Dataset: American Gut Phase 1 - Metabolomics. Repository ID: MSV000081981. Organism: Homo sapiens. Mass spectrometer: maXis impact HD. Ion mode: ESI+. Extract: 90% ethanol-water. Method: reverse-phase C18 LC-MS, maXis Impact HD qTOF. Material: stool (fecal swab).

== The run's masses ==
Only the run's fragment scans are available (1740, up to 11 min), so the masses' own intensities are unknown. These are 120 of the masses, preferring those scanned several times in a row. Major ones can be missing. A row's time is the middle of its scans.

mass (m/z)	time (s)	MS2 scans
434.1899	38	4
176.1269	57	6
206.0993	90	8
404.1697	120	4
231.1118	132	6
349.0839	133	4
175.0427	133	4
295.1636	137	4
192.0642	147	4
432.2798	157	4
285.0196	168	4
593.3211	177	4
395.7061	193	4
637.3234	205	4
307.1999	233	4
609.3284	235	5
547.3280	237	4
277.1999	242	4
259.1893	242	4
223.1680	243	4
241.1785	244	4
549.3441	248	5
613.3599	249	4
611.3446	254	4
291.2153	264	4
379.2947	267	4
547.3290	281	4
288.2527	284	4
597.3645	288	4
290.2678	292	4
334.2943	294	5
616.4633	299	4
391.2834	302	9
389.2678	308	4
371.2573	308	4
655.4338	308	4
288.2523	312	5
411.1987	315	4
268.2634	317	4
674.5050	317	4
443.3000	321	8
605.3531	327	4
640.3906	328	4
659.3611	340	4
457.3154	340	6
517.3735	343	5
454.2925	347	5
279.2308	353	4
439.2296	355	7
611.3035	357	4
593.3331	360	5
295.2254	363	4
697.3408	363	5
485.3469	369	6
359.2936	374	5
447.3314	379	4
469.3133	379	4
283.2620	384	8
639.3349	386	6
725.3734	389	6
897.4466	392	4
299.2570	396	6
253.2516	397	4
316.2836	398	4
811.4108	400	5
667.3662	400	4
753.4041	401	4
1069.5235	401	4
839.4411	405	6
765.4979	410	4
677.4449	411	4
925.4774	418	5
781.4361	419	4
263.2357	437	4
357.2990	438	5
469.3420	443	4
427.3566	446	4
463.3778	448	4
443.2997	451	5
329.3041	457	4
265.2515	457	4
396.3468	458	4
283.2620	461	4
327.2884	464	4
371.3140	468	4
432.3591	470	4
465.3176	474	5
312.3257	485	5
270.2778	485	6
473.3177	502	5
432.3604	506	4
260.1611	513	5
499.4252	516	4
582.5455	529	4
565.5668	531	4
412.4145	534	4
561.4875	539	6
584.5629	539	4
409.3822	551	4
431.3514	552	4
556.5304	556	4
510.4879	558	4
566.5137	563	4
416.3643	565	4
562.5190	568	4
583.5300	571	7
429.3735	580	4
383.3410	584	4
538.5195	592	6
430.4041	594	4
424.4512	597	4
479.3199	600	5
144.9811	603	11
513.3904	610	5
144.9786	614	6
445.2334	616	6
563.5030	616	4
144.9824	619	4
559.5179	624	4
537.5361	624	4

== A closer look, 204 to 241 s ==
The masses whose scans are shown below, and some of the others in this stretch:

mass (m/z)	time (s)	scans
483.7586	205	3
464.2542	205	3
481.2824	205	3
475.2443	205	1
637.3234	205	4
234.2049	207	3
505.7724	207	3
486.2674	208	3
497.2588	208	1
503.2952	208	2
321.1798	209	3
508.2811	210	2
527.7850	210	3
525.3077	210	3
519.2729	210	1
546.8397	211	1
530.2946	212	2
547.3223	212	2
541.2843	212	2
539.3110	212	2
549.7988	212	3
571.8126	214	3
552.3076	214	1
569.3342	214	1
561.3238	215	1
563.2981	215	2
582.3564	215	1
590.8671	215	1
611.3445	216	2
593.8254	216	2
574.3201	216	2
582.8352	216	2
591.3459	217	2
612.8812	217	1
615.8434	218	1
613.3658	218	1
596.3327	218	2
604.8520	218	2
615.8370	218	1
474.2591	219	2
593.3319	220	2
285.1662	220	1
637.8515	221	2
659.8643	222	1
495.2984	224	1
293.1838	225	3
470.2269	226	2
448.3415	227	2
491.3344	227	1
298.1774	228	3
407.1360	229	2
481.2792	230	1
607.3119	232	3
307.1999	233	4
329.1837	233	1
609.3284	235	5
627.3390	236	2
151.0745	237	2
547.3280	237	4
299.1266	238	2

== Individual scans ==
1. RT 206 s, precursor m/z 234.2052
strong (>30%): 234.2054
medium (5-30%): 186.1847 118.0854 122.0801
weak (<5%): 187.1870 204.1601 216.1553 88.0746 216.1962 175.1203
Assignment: Tentatively N,N-bis(2-hydroxyethyl)octan-1-amine oxide, CCCCCCCC[N+]([O-])(CCO)CCO (C12H27NO3, [M+H]+). Estimated probability 0.51.
Annotated peaks:
  88.0746: C4H10NO+
  118.0854: C5H12NO2+
  122.0801: C4H12NO3+
  186.1847: C11H24NO+ loss of CH4O2
  234.2054: C12H28NO3+ (precursor)
Ranked candidates for C12H27NO3 [M+H]+:
  N,N-bis(2-hydroxyethyl)octan-1-amine oxide, CCCCCCCC[N+]([O-])(CCO)CCO: 51%
  CCCCC(CC)C[N+]([O-])(CCO)CCO (in silico): 4%
  other: 45%

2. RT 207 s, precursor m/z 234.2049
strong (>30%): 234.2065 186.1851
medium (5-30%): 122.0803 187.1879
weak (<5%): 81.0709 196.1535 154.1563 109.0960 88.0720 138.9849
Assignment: Likely formula C12H27NO3 ([M+H]+, ion C12H28NO3+). A better scan would help confirm this. Estimated probability 0.77.
Annotated peaks:
  122.0803: C4H12NO3+
  186.1851: C11H24NO+ loss of CH4O2
  234.2065: C12H28NO3+ (precursor)
Ranked candidates for C12H27NO3 [M+H]+:
  N,N-bis(2-hydroxyethyl)octan-1-amine oxide, CCCCCCCC[N+]([O-])(CCO)CCO: 41%
  other: 59%

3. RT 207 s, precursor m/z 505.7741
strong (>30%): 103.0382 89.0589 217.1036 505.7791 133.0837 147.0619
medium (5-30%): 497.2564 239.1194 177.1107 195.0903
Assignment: By mass alone: 103.0382 C4H7O3+, 89.0589 C4H9O2+. Commonly read as 89.0589 (polyethylene glycol unit), though other structures fit.

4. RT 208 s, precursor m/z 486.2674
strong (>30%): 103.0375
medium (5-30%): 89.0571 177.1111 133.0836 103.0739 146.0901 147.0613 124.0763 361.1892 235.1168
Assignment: By mass alone: 146.0901 C5H12N3O2+, 103.0375 C4H7O3+.

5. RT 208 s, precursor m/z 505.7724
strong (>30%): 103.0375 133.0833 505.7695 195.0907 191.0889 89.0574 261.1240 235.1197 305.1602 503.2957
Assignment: By mass alone: 103.0375 C4H7O3+.

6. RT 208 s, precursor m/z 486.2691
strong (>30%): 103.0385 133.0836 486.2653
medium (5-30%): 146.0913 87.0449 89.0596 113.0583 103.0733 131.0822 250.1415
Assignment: By mass alone: 103.0385 C4H7O3+, 89.0596 C4H9O2+. Commonly read as 89.0596 (polyethylene glycol unit), though other structures fit.

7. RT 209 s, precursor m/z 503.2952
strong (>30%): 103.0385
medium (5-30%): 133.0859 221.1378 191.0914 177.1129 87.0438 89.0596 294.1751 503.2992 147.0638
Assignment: By mass alone: 103.0385 C4H7O3+, 89.0596 C4H9O2+, 87.0438 C4H7O2+. Commonly read as 89.0596 (polyethylene glycol unit), though other structures fit.

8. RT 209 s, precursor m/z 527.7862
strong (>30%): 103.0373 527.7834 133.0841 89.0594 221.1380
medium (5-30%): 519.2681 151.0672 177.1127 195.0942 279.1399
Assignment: By mass alone: 103.0373 C4H7O3+, 89.0594 C4H9O2+. Commonly read as 89.0594 (polyethylene glycol unit), though other structures fit.

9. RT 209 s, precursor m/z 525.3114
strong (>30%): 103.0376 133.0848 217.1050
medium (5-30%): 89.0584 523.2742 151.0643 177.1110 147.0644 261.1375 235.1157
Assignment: By mass alone: 103.0376 C4H7O3+, 89.0584 C4H9O2+. Commonly read as 89.0584 (polyethylene glycol unit), though other structures fit.

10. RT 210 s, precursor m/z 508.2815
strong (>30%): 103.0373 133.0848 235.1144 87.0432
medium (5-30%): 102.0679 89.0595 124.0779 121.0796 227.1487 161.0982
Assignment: By mass alone: 103.0373 C4H7O3+, 89.0595 C4H9O2+, 87.0432 C4H7O2+. Commonly read as 89.0595 (polyethylene glycol unit), though other structures fit.

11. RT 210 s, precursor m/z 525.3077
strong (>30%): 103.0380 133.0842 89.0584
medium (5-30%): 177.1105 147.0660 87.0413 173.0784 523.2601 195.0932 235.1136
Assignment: By mass alone: 103.0380 C4H7O3+, 89.0584 C4H9O2+. Commonly read as 89.0584 (polyethylene glycol unit), though other structures fit.

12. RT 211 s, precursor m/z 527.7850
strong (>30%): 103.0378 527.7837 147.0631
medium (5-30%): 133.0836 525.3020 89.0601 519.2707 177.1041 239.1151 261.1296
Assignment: By mass alone: 103.0378 C4H7O3+, 89.0601 C4H9O2+. Commonly read as 89.0601 (polyethylene glycol unit), though other structures fit.

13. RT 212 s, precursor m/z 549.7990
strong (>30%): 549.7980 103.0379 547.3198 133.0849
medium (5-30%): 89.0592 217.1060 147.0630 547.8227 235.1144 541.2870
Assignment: By mass alone: 103.0379 C4H7O3+, 89.0592 C4H9O2+. Commonly read as 89.0592 (polyethylene glycol unit), though other structures fit.

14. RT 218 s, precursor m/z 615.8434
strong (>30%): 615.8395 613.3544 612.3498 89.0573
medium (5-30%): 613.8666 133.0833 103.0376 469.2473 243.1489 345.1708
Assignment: By mass alone: 103.0376 C4H7O3+.

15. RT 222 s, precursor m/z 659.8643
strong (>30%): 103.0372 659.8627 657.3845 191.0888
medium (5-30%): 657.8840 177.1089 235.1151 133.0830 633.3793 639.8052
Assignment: By mass alone: 103.0372 C4H7O3+.

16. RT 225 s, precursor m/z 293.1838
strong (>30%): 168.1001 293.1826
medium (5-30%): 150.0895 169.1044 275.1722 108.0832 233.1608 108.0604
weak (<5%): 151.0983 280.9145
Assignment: Likely formula C16H24N2O3 ([M+H]+, ion C16H25N2O3+). A better scan would help confirm this. Estimated probability 0.74.
Annotated peaks:
  150.0895: C9H12NO+
  168.1001: C9H14NO2+
  275.1722: C16H23N2O2+ loss of H2O
  293.1826: C16H25N2O3+ (precursor)

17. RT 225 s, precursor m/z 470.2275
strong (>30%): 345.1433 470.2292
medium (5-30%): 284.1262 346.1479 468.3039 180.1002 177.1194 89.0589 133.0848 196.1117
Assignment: Best ion formula, uncertain: C25H32N3O6+. Another ion of the same compound would help confirm this. Estimated probability 0.70.
Annotated peaks:
  180.1002: C10H14NO2+
  196.1117: C14H14N+
  284.1262: C17H18NO3+
  470.2292: C25H32N3O6+ (precursor)

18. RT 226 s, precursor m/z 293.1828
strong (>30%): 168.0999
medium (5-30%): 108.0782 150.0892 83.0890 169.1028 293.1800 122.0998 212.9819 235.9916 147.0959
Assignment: Ion formula C16H25N2O3+; adduct and structure open. A better scan would help confirm this. Estimated probability 0.90.
Annotated peaks:
  150.0892: C9H12NO+
  168.0999: C9H14NO2+

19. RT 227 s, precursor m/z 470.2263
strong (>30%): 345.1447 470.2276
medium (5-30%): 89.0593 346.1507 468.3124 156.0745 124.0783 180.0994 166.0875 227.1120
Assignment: Best ion formula, uncertain: C25H32N3O6+. Another ion of the same compound would help confirm this. Estimated probability 0.79.
Annotated peaks:
  156.0745: C6H10N3O2+
  180.0994: C10H14NO2+
  345.1447: C23H21O3+
  470.2276: C25H32N3O6+ (precursor)

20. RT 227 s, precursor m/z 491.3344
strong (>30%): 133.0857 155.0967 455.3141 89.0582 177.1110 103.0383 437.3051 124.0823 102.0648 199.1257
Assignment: Best ion formula, uncertain: C29H47O6+. Estimated probability 0.64.
Annotated peaks:
  103.0383: C4H7O3+
  437.3051: C29H41O3+ loss of 3 H2O
  455.3141: C29H43O4+ loss of 2 H2O

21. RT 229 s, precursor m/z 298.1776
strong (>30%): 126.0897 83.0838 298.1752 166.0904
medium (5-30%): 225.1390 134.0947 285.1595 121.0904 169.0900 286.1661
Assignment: By mass alone: 83.0838 C6H11+.

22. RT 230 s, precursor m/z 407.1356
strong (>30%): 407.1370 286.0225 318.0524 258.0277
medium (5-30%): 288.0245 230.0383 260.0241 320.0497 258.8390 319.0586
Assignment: Best ion formula, uncertain: C20H24ClN2O5+.

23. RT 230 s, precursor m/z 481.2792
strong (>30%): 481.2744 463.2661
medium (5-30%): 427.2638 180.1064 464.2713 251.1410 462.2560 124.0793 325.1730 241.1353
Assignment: Best ion formula, uncertain: C26H41O8+. A better scan would help confirm this.

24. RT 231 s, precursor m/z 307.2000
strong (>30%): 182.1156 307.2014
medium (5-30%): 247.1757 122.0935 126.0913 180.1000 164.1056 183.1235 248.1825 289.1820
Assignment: Likely formula C17H26N2O3 ([M+H]+, ion C17H27N2O3+). Estimated probability 0.77.
Annotated peaks:
  126.0913: C7H12NO+
  164.1056: C10H14NO+
  180.1000: C10H14NO2+
  182.1156: C10H16NO2+
  307.2014: C17H27N2O3+ (precursor)

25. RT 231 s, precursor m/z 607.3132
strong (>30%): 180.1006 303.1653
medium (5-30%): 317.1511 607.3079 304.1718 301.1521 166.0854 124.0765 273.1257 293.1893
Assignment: Likely formula C33H42N4O7 ([M+H]+, ion C33H43N4O7+). Estimated probability 0.83. Class: Tetrapyrroles and derivatives.
Annotated peaks:
  166.0854: C9H12NO2+
  180.1006: C10H14NO2+
  273.1257: C20H17O+
  293.1893: C21H25O+
  301.1521: C17H21N2O3+
  317.1511: C22H21O2+
  607.3079: C33H43N4O7+ (precursor)

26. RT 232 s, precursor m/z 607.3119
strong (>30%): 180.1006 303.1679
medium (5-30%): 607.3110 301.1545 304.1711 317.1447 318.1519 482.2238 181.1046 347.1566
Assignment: Likely formula C33H42N4O7 ([M+H]+, ion C33H43N4O7+). Estimated probability 0.84. Class: Tetrapyrroles and derivatives.
Annotated peaks:
  180.1006: C10H14NO2+
  303.1679: C17H23N2O3+
  318.1519: C14H24NO7+
  347.1566: C18H23N2O5+
  482.2238: C26H32N3O6+
  607.3110: C33H43N4O7+ (precursor)

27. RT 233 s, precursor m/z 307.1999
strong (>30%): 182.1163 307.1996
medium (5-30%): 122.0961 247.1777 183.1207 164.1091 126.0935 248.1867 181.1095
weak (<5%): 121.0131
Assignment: Likely formula C17H26N2O3 ([M+H]+, ion C17H27N2O3+). Estimated probability 0.77.
Annotated peaks:
  122.0961: C8H12N+
  182.1163: C10H16NO2+
  247.1777: C15H23N2O+ loss of C2H4O2
  307.1996: C17H27N2O3+ (precursor)

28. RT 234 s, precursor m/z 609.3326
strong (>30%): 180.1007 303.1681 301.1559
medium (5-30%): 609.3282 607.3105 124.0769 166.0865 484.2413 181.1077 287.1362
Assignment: Best ion formula, uncertain: C38H45N2O5+. A better scan would help confirm this. Estimated probability 0.72.
Annotated peaks:
  180.1007: C10H14NO2+
  287.1362: C16H19N2O3+
  301.1559: C22H21O+
  303.1681: C17H23N2O3+
  484.2413: C31H34NO4+
  609.3282: C38H45N2O5+ (precursor)
Ranked candidates for C38H44N2O5 [M+H]+:
  Cc1cccc(C)c1OCC(=O)NC(Cc1ccccc1)CC(O)C(Cc1ccccc1)NC(=O)COc1c(C)cccc1C: 27%
  other: 73%

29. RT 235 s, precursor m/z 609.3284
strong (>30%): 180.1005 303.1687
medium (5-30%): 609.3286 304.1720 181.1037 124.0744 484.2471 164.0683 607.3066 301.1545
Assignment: Likely formula C33H44N4O7 ([M+H]+, ion C33H45N4O7+). Estimated probability 0.84. Class: Tetrapyrroles and derivatives.
Annotated peaks:
  124.0744: C7H10NO+
  180.1005: C10H14NO2+
  303.1687: C17H23N2O3+
  484.2471: C31H34NO4+
  609.3286: C33H45N4O7+ (precursor)

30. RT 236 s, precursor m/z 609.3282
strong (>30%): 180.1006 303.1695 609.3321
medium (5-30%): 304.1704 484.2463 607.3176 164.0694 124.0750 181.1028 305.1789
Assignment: Likely formula C33H44N4O7 ([M+H]+, ion C33H45N4O7+). Estimated probability 0.84. Class: Tetrapyrroles and derivatives.
Annotated peaks:
  124.0750: C7H10NO+
  164.0694: C9H10NO2+
  180.1006: C10H14NO2+
  303.1695: C17H23N2O3+
  305.1789: C12H25N4O5+
  484.2463: C31H34NO4+

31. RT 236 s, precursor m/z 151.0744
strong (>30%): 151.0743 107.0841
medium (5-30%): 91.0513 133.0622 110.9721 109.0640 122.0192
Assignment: Likely formula C9H10O2 ([M+H]+, ion C9H11O2+). A better scan would help confirm this. Estimated probability 0.79.
Annotated peaks:
  107.0841: C8H11+ loss of CO2
  109.0640: C7H9O+ loss of C2H2O
  151.0743: C9H11O2+ (precursor)
Ranked candidates for C9H10O2 [M+H]+:
  3,4-Dimethylbenzoic acid, Cc1ccc(C(=O)O)cc1C: 17%
  Hydrocinnamic acid, O=C(O)CCc1ccccc1: 7%
  3,5-dimethylbenzoic acid, Cc1cc(C)cc(C(=O)O)c1: 6%
  2,3-dimethylbenzoic acid, Cc1cccc(C(=O)O)c1C: 5%
  2,4-dimethylbenzoic acid, Cc1ccc(C(=O)O)c(C)c1: 4%
  other: 61%

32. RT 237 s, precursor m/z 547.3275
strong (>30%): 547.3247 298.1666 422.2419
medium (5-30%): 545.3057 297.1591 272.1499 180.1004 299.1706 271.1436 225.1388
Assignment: Best ion formula, uncertain: C32H43N4O4+. A better scan would help confirm this. Estimated probability 0.63.
Annotated peaks:
  180.1004: C10H14NO2+
  271.1436: C16H19N2O2+
  547.3247: C32H43N4O4+ (precursor)

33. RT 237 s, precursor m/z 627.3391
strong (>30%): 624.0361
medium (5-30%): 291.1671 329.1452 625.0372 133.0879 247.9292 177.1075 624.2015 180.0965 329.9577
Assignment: Best ion formula, uncertain: C33H47N4O8+. A better scan would help confirm this. Much of the strong signal is not assigned to this ion.

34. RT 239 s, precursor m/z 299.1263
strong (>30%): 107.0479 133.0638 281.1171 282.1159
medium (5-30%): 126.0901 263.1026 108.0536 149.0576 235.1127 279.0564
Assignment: [M+H]+ of C18H18O4; probably Enterolactone, O=C1OCC(Cc2cccc(O)c2)C1Cc1cccc(O)c1 or a near isomer. Estimated probability 0.88. Class: Furanoid lignans.
Annotated peaks:
  107.0479: C7H7O+
  133.0638: C9H9O+
  149.0576: C9H9O2+
  263.1026: C18H15O2+ loss of 2 H2O
  281.1171: C18H17O3+ loss of H2O
Ranked candidates for C18H18O4 [M+H]+:
  Enterolactone, O=C1OCC(Cc2cccc(O)c2)C1Cc1cccc(O)c1: 36%
  3,4-bis[(4-hydroxyphenyl)methyl]oxolan-2-one, O=C1OCC(Cc2ccc(O)cc2)C1Cc1ccc(O)cc1: 3%
  other: 61%

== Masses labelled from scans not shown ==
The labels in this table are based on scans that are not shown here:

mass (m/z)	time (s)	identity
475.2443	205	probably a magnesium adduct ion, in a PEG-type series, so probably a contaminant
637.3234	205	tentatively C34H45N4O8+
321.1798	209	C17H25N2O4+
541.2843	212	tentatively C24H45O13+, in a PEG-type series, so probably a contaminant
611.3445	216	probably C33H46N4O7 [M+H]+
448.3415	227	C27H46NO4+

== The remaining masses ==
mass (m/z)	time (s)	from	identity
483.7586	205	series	probably an ethoxylated polymer, in a series 44.026 Da apart in neutral mass
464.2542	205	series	probably an ethoxylated polymer, in a series 44.026 Da apart in neutral mass
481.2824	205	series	probably an ethoxylated polymer, in a series 44.026 Da apart in neutral mass
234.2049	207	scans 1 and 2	tentatively N,N-bis(2-hydroxyethyl)octan-1-amine oxide, C12H27NO3 [M+H]+, usually a lab contaminant
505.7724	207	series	probably an ethoxylated polymer, in a series 44.026 Da apart in neutral mass
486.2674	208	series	probably an ethoxylated polymer, in a series 44.026 Da apart in neutral mass
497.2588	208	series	probably an ethoxylated polymer, in a series 44.026 Da apart in neutral mass
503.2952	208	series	probably an ethoxylated polymer, in a series 44.026 Da apart in neutral mass
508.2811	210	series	probably an ethoxylated polymer, in a series 44.026 Da apart in neutral mass
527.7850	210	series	probably an ethoxylated polymer, in a series 44.026 Da apart in neutral mass
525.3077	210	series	probably an ethoxylated polymer, in a series 44.026 Da apart in neutral mass
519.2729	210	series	probably an ethoxylated polymer, in a series 44.026 Da apart in neutral mass
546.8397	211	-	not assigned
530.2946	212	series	probably an ethoxylated polymer, in a series 44.026 Da apart in neutral mass
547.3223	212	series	probably an ethoxylated polymer, in a series 44.026 Da apart in neutral mass
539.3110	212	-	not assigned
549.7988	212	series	probably an ethoxylated polymer, in a series 44.026 Da apart in neutral mass
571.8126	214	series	probably an ethoxylated polymer, in a series 44.026 Da apart in neutral mass
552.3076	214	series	probably an ethoxylated polymer, in a series 44.026 Da apart in neutral mass
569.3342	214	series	probably an ethoxylated polymer, in a series 44.026 Da apart in neutral mass
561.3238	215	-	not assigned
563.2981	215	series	probably an ethoxylated polymer, in a series 44.026 Da apart in neutral mass
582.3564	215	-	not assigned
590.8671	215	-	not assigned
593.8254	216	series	probably an ethoxylated polymer, in a series 44.026 Da apart in neutral mass
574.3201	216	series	probably an ethoxylated polymer, in a series 44.026 Da apart in neutral mass
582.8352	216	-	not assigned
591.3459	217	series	probably an ethoxylated polymer, in a series 44.026 Da apart in neutral mass
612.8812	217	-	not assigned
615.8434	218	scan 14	not assigned
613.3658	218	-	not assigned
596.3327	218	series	probably an ethoxylated polymer, in a series 44.026 Da apart in neutral mass
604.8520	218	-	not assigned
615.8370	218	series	probably an ethoxylated polymer, in a series 44.026 Da apart in neutral mass
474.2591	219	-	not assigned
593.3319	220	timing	probably [M+H-H2O]+ of the molecule that gives 611.3445 (C33H46N4O7)
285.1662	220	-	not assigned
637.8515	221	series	probably an ethoxylated polymer, in a series 44.026 Da apart in neutral mass
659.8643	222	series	probably an ethoxylated polymer, in a series 44.026 Da apart in neutral mass
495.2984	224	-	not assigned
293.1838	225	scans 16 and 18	probably C16H24N2O3 [M+H]+
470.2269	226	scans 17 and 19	tentatively C25H32N3O6+
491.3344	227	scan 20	tentatively C29H47O6+
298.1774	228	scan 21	not assigned
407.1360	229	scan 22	tentatively C20H24ClN2O5+
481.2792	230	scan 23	tentatively C26H41O8+
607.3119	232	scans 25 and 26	probably C33H42N4O7 [M+H]+
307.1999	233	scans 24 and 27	probably C17H26N2O3 [M+H]+
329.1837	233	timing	probably [M+Na]+ of the molecule that gives 307.1999 (C17H26N2O3)
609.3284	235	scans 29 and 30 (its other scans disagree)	probably C33H44N4O7 [M+H]+
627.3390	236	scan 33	tentatively C33H47N4O8+ (the spectrum may be mixed)
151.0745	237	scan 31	probably C9H10O2 [M+H]+
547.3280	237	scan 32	tentatively C32H43N4O4+
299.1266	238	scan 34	likely Enterolactone or an isomer, C18H18O4 [M+H]+

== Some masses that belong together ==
- At 216 s, 2 masses probably come from one molecule, C33H46N4O7: 611.3445 [M+H]+ and 593.3319 [M+H-H2O]+.
- At 233 s, 2 masses probably come from one molecule, C17H26N2O3: 307.1999 [M+H]+ and 329.1837 [M+Na]+.